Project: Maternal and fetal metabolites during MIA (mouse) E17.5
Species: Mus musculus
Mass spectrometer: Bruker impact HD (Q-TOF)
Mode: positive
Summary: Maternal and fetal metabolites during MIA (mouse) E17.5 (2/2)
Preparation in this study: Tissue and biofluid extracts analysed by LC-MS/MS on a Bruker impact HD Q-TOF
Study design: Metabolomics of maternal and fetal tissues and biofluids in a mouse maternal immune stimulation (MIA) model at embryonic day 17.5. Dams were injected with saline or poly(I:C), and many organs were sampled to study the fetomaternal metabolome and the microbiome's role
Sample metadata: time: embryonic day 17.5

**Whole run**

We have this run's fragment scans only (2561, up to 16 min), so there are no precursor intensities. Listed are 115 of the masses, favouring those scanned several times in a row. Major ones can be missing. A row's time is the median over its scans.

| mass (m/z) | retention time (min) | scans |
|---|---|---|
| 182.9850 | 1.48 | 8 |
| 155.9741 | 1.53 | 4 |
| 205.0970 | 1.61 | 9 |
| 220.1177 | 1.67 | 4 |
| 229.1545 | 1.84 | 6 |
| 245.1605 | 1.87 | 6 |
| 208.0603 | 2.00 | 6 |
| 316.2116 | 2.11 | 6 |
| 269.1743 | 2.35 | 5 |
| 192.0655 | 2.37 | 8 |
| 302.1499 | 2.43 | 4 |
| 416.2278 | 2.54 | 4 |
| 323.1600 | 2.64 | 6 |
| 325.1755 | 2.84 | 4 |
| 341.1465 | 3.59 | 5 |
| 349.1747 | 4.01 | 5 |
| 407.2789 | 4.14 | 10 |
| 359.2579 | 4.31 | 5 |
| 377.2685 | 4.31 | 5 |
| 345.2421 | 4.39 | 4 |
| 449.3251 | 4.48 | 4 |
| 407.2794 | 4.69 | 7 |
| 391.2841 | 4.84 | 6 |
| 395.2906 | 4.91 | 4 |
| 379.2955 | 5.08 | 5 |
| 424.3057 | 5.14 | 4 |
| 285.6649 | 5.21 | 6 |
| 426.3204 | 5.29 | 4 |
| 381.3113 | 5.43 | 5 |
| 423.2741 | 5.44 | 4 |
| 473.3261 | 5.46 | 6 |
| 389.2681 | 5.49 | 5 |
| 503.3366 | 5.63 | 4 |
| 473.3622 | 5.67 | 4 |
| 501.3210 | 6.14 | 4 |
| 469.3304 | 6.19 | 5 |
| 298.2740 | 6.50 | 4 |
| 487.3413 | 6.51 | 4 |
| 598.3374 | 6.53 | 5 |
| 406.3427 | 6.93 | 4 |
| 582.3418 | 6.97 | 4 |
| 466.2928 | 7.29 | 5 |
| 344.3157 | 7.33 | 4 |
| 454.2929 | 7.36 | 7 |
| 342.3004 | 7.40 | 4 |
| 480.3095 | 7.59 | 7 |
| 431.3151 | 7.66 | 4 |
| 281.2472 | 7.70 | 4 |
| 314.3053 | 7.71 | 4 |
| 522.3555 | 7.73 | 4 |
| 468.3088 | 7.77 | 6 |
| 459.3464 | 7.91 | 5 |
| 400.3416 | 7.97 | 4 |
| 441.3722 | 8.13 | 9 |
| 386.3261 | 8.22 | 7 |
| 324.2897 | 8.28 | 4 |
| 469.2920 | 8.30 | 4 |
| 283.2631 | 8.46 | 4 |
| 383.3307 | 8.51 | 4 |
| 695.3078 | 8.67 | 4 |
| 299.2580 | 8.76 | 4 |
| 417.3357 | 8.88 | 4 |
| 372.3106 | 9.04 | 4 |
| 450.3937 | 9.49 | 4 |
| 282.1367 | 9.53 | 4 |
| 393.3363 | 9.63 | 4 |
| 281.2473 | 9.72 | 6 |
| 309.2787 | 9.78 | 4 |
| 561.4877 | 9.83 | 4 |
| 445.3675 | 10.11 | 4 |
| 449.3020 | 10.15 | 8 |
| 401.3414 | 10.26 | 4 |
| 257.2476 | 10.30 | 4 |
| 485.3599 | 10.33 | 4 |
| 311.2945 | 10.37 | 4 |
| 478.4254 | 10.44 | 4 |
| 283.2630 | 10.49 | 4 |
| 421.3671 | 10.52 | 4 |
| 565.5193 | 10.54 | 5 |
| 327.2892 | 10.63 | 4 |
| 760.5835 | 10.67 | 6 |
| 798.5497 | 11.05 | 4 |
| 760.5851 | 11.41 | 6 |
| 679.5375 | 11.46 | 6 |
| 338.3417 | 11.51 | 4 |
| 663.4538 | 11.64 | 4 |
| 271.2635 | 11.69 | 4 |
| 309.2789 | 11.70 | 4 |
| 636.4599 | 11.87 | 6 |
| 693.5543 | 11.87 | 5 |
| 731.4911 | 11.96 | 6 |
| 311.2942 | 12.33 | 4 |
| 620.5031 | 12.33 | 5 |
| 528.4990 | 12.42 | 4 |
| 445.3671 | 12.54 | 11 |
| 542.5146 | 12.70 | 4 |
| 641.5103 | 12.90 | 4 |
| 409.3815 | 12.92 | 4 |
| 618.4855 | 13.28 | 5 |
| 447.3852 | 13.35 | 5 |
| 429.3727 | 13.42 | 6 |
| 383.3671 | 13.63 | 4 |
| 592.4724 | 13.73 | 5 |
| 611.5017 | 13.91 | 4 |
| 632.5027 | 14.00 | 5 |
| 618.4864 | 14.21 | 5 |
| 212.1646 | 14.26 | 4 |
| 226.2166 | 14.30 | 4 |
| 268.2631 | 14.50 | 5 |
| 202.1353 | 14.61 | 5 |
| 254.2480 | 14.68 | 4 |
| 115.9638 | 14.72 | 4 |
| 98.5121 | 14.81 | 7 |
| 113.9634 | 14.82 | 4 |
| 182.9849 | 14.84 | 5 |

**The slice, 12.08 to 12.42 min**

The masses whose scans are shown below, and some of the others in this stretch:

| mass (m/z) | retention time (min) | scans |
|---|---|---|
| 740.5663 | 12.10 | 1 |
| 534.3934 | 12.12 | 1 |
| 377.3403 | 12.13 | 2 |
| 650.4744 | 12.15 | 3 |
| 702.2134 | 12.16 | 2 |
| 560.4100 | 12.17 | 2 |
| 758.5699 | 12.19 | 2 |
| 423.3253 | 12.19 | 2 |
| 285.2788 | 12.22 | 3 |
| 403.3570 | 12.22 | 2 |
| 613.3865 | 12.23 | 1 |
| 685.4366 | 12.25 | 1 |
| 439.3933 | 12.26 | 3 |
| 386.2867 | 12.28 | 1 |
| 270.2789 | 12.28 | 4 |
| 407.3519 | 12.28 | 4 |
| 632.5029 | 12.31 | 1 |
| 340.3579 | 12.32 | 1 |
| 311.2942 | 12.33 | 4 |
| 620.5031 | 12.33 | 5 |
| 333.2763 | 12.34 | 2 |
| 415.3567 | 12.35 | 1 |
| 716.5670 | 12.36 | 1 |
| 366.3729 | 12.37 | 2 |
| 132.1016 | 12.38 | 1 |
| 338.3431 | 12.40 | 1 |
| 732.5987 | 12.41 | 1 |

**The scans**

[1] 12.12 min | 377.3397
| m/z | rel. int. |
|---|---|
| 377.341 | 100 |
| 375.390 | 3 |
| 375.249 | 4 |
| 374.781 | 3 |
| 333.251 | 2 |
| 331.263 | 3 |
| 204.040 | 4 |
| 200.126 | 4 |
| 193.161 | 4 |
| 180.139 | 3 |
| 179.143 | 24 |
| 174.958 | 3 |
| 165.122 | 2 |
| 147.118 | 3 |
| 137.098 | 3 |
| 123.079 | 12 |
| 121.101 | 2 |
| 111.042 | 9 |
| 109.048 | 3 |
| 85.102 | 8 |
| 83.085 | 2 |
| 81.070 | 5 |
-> Ion formula probably C25H45O2+. This scan alone may not settle the call.

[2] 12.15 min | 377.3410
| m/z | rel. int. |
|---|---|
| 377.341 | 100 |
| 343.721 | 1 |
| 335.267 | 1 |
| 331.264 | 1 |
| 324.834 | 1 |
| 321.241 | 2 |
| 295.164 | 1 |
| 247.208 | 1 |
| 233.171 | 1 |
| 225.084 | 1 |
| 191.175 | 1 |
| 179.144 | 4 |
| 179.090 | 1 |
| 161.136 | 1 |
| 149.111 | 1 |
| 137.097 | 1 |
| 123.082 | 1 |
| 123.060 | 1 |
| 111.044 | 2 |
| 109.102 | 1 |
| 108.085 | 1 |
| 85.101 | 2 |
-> Ion C25H45O2+, likely [M+H]+ of C25H44O2; structure open.

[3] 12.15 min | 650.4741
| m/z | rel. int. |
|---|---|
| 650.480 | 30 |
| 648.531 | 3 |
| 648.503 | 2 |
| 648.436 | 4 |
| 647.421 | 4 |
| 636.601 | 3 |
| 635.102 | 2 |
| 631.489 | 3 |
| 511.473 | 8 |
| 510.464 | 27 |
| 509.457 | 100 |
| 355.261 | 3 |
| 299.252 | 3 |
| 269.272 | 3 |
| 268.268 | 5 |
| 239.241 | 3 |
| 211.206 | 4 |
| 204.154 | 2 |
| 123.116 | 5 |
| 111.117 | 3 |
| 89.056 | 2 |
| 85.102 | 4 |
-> Level 3: PE 29:0 | C34H68NO8P | [M+H]+.
Peak formulas, by exact mass:
  m/z 650.480 precursor
  m/z 511.473 C32H63O4+ loss of C2H6NO4P
  m/z 509.457 C32H61O4+ loss of C2H8NO4P
  m/z 123.116 C9H15+

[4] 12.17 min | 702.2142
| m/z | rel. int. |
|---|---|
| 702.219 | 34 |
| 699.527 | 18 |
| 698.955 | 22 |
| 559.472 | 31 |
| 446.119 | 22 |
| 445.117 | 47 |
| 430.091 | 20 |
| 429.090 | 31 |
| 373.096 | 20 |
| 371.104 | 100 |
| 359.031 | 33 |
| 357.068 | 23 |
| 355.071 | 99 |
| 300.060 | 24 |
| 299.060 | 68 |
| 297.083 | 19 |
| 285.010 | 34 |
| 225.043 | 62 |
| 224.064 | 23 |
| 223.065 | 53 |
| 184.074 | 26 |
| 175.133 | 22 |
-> Likely siloxane background ion.

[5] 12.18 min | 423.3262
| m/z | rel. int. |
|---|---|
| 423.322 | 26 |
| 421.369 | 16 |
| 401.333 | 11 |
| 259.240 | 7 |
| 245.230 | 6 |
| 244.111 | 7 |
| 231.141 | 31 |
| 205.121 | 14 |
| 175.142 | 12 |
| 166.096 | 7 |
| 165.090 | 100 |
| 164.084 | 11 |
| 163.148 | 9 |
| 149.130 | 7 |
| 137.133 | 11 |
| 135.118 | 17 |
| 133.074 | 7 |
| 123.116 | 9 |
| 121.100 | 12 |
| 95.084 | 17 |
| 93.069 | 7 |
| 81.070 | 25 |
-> Ion formula probably C29H43O2+.
Ranked candidates:
  24% Vatiquinone, CC(C)=CCCC(C)=CCCC(C)=CCCC(C)(O)CCC1=C(C)C(=O)C(C)=C(C)C1=O as [M+H-H2O]+
  13% CC(C)=CCCC(C)=CC=CC(C)=CCCC1(C)CCc2c(C)c(O)c(C)c(C)c2O1 as [M+H]+
  63% other
Peak formulas, by exact mass:
  m/z 423.322 precursor
  m/z 205.121 C13H17O2+
  m/z 165.090 C10H13O2+
  m/z 163.148 C12H19+
  m/z 123.116 C9H15+
  m/z 121.100 C9H13+
  m/z 93.069 C7H9+
  m/z 81.070 C6H9+

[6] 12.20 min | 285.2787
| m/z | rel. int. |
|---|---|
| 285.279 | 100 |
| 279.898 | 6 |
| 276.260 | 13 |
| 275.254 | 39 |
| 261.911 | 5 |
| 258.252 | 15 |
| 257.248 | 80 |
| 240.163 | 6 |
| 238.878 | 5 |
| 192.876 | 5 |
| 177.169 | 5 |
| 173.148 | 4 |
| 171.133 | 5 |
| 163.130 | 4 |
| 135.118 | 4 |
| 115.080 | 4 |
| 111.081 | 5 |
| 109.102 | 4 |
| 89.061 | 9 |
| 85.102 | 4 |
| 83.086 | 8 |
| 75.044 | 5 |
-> Tentatively ethyl hexadecanoate, CCCCCCCCCCCCCCCC(=O)OCC or a related isomer (C18H36O2, [M+H]+). Likely class: Fatty Acyls.
Peak formulas, by exact mass:
  m/z 285.279 precursor
  m/z 257.248 C16H33O2+ loss of C2H4
  m/z 111.081 C7H11O+
  m/z 85.102 C6H13+
  m/z 83.086 C6H11+
  m/z 75.044 C3H7O2+

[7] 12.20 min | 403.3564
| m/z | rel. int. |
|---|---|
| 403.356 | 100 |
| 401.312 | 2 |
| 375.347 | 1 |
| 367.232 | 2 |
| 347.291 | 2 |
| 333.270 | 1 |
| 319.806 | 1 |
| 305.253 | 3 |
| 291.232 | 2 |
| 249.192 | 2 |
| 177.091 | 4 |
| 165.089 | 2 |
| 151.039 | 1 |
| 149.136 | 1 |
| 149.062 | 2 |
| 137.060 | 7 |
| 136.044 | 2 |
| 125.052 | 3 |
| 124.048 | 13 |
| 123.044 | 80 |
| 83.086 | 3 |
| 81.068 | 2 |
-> Ion formula probably C27H47O2+. This scan alone may not settle the call.
Peak formulas, by exact mass:
  m/z 403.356 precursor
  m/z 177.091 C11H13O2+
  m/z 137.060 C8H9O2+
  m/z 123.044 C7H7O2+
  m/z 83.086 C6H11+

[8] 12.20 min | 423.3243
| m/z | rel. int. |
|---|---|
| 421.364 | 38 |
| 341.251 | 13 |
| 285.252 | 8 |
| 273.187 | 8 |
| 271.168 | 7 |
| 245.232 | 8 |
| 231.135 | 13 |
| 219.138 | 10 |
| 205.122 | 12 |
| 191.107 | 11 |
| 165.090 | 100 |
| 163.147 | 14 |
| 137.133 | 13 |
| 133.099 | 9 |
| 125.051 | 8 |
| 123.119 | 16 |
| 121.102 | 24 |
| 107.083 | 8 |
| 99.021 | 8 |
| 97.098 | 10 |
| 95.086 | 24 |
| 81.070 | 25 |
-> Ion formula probably C29H43O2+. This scan alone may not settle the call.
Ranked candidates:
  15% Vatiquinone, CC(C)=CCCC(C)=CCCC(C)=CCCC(C)(O)CCC1=C(C)C(=O)C(C)=C(C)C1=O as [M+H-H2O]+
  8% CC(C)=CCCC(C)=CC=CC(C)=CCCC1(C)CCc2c(C)c(O)c(C)c(C)c2O1 as [M+H]+
  77% other
Peak formulas, by exact mass:
  m/z 271.168 C18H23O2+ loss of C11H20
  m/z 219.138 C14H19O2+
  m/z 205.122 C13H17O2+
  m/z 191.107 C12H15O2+
  m/z 165.090 C10H13O2+
  m/z 163.147 C12H19+
  m/z 95.086 C7H11+
  m/z 81.070 C6H9+

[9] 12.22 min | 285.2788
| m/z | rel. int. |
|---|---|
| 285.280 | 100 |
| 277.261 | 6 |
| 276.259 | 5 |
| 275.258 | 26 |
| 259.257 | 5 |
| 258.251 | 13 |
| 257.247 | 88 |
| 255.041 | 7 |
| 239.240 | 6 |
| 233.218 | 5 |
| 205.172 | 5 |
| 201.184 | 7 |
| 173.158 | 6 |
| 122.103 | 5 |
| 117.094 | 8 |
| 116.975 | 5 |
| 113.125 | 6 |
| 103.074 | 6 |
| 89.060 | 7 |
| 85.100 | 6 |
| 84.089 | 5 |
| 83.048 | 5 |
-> [M+H]+ of C18H36O2; probably ethyl hexadecanoate, CCCCCCCCCCCCCCCC(=O)OCC or a near isomer. Likely class: Fatty Acyls.
Ranked candidates for C18H36O2 [M+H]+:
  25% ethyl hexadecanoate, CCCCCCCCCCCCCCCC(=O)OCC
  11% stearic acid, CCCCCCCCCCCCCCCCCC(=O)O
  64% other
Peak formulas, by exact mass:
  m/z 285.280 precursor
  m/z 257.247 C16H33O2+ loss of C2H4
  m/z 201.184 C12H25O2+ loss of C6H12

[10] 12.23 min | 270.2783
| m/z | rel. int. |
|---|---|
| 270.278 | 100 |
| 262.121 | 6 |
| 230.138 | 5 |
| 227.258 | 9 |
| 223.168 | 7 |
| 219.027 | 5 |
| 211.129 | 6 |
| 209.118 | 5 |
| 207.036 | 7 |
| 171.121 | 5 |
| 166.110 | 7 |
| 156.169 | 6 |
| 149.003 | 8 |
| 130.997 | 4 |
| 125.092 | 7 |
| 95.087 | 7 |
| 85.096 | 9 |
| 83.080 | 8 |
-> Ion formula probably C17H36NO+. This scan alone may not settle the call.

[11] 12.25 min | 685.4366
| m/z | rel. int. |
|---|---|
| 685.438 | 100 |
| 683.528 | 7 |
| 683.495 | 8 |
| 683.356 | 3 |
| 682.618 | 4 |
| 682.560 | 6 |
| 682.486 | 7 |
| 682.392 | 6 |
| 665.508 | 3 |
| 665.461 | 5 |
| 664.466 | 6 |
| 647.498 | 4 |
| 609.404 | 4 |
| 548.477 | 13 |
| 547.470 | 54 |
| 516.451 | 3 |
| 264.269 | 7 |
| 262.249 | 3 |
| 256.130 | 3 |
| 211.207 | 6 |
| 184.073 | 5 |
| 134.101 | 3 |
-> Ion formula probably C42H63NaO4P+. Another ion of the same compound would help confirm this.

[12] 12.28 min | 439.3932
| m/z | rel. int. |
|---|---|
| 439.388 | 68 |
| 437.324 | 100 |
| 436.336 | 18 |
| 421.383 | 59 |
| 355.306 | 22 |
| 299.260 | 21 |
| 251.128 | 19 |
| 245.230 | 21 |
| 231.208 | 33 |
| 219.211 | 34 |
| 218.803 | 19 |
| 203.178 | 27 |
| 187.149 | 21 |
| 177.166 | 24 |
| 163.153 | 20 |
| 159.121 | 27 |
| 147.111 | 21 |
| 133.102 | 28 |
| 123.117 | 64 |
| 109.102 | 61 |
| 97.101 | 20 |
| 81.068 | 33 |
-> Precursor loses H2O to 421.383. Low-mass fragments fit 109.102 C8H13+, 97.101 C7H13+.

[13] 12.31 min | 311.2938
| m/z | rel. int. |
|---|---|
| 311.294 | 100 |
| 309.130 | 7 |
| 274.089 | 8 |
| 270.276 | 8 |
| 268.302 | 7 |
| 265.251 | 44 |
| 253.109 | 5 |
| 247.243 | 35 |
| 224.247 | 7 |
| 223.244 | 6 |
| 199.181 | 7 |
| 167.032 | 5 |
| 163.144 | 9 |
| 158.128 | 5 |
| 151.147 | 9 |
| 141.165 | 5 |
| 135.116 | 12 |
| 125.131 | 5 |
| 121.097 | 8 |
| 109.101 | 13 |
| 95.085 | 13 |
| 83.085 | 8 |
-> Ion C20H39O2+, likely [M+H]+ of C20H38O2; structure open.

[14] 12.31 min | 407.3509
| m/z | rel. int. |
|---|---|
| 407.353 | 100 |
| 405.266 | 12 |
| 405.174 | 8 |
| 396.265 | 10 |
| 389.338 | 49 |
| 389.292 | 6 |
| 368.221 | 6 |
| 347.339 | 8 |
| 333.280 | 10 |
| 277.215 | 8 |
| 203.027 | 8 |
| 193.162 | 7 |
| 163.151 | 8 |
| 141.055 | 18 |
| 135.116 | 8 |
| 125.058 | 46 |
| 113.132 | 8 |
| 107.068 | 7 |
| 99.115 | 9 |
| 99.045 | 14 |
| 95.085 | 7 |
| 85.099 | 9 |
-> Ion formula probably C26H47O3+. This scan alone may not settle the call.

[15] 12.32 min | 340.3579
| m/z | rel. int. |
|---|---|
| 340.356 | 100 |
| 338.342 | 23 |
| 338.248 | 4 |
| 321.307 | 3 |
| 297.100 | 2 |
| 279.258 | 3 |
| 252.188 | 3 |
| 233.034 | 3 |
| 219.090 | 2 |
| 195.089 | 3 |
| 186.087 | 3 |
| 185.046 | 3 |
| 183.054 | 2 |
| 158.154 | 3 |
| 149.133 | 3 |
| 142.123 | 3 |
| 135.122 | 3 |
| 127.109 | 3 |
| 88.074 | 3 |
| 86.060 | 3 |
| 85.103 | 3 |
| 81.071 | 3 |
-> Low-mass fragments fit 158.154 C9H20NO+, 142.123 C8H16NO+, 86.060 C4H8NO+. Candidate ion formulas, none certain: C22H46NO+ 0.32.

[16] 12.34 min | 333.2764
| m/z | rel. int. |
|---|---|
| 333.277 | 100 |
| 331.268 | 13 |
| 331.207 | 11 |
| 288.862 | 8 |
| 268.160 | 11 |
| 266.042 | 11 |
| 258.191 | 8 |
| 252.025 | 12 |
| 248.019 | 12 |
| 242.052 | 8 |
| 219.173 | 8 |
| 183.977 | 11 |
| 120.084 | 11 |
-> Comes out with scan 13, and the two masses fit one molecule, C20H38O2, as [M+H]+ there and [M+Na]+ here. The ion is then C20H38NaO2+.

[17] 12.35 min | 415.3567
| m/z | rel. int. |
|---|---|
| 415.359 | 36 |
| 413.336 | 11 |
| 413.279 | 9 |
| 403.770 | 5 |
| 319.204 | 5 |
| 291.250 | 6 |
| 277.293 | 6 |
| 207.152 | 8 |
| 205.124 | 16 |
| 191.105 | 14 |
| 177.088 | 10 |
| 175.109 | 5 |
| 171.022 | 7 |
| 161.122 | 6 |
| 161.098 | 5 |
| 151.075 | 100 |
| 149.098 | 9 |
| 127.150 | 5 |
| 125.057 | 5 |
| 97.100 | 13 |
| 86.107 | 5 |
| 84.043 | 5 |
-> Ion C28H47O2+, likely [M+H]+ of C28H46O2; structure open.
Ranked candidates for C28H46O2 [M+H]+:
  14% CC(C)=CCCC(C)CCCC(C)CCCC1(C)CCc2cc(O)c(C)c(C)c2O1
  13% CC(=CCCC(C)CCCC1(C)CCc2cc(O)c(C)c(C)c2O1)CCCC(C)C
  11% CC(=CCCC1(C)CCc2cc(O)c(C)c(C)c2O1)CCCC(C)CCCC(C)C
  9% CC(=CCCC(C)CCCC1(C)CCc2c(C)c(O)cc(C)c2O1)CCCC(C)C
  9% CC(=CCCC1(C)CCc2c(C)c(O)cc(C)c2O1)CCCC(C)CCCC(C)C
  44% other
Peak formulas, by exact mass:
  m/z 415.359 precursor
  m/z 151.075 C9H11O2+

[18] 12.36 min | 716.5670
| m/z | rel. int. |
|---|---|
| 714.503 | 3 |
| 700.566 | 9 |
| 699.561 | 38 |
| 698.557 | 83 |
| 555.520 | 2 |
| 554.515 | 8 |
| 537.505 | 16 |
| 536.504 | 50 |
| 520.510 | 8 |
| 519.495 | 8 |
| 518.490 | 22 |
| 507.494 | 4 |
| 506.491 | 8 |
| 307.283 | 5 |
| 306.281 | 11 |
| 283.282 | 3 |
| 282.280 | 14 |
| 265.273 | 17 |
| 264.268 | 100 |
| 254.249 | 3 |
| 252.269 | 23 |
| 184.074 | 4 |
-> Ion C40H78NO9+, likely [M+H]+ of C40H77NO9; structure open. Likely class: Sphingolipids.
Peak formulas, by exact mass:
  m/z 698.557 C40H76NO8+ loss of H2O
  m/z 554.515 C34H68NO4+ loss of C6H10O5
  m/z 536.504 C34H66NO3+ loss of C6H12O6
  m/z 520.510 C34H66NO2+ loss of C6H12O7
  m/z 506.491 C33H64NO2+
  m/z 282.280 C18H36NO+
  m/z 264.268 C18H34N+
  m/z 252.269 C17H34N+

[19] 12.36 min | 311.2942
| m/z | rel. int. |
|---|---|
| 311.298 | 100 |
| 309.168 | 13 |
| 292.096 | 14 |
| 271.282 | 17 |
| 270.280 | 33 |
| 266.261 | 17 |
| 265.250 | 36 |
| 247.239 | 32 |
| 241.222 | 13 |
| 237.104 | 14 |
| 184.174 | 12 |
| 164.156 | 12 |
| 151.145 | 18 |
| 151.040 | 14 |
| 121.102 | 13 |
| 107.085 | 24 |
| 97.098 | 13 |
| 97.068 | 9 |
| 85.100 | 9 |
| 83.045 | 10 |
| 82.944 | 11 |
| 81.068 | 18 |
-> Low-mass fragments fit 107.085 C8H11+.

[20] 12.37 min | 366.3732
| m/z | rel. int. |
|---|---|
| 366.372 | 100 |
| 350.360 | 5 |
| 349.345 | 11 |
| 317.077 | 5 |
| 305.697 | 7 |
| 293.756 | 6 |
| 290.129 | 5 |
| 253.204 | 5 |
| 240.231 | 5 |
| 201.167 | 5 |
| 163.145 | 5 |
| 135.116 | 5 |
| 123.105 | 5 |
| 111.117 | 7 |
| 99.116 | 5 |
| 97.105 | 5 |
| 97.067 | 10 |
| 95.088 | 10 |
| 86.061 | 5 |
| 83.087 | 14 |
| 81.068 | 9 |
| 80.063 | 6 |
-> The ion is C24H48NO+. This scan alone may not settle the call.

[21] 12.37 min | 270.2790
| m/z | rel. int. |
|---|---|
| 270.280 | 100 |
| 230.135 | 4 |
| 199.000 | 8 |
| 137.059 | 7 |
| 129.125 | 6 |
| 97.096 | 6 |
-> Ion formula probably C17H36NO+.

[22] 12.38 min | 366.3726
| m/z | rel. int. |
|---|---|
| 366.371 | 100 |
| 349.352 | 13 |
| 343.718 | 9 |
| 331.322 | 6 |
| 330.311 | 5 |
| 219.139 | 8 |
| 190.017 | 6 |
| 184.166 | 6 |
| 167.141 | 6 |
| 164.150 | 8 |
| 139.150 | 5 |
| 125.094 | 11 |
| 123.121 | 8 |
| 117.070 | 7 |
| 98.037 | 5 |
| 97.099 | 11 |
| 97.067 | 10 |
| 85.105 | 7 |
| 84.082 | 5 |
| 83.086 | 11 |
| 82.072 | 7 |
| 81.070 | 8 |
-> Ion formula probably C24H48NO+.

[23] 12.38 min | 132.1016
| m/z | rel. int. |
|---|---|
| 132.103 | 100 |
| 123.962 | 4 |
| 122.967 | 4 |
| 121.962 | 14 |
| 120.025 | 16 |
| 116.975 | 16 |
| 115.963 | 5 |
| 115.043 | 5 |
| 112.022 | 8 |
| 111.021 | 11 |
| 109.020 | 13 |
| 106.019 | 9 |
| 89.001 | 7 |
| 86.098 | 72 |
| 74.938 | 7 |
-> Ion formula probably C6H14NO2+.

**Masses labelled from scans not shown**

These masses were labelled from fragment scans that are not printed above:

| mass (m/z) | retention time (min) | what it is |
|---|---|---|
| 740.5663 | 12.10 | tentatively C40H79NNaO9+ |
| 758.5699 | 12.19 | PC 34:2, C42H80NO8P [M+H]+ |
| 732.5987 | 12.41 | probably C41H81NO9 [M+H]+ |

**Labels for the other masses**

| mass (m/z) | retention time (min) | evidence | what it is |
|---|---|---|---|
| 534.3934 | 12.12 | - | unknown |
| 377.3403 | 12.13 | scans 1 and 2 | probably C25H44O2 [M+H]+ |
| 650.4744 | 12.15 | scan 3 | PE 29:0, C34H68NO8P [M+H]+ |
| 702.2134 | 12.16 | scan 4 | probably a siloxane background ion |
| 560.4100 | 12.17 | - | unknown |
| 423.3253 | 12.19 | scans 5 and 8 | tentatively C29H43O2+ |
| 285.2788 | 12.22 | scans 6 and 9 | likely ethyl hexadecanoate or an isomer, C18H36O2 [M+H]+ |
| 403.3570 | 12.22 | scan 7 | tentatively C27H47O2+ |
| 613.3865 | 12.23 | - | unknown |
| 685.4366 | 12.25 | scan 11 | tentatively C42H63NaO4P+ |
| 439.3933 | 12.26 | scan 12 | unknown |
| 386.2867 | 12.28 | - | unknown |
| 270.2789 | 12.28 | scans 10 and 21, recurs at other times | tentatively C17H36NO+ (perhaps background, or a peak's tail) |
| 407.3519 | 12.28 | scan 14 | tentatively C26H47O3+ |
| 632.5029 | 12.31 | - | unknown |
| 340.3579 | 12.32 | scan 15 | unknown |
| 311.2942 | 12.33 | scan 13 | probably C20H38O2 [M+H]+ |
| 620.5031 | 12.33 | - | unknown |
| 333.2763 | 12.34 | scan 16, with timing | probably [M+Na]+ of the molecule that gives 311.2942 (C20H38O2) |
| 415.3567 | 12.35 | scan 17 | probably C28H46O2 [M+H]+ |
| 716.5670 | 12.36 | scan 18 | probably C40H77NO9 [M+H]+ |
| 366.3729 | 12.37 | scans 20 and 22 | probably C24H48NO+ |
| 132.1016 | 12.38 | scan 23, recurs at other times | tentatively C6H14NO2+ (perhaps background, or a peak's tail) |
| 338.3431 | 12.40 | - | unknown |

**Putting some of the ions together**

- At 12.33 min, 2 masses probably come from one molecule, C20H38O2: 311.2942 [M+H]+ and 333.2763 [M+Na]+.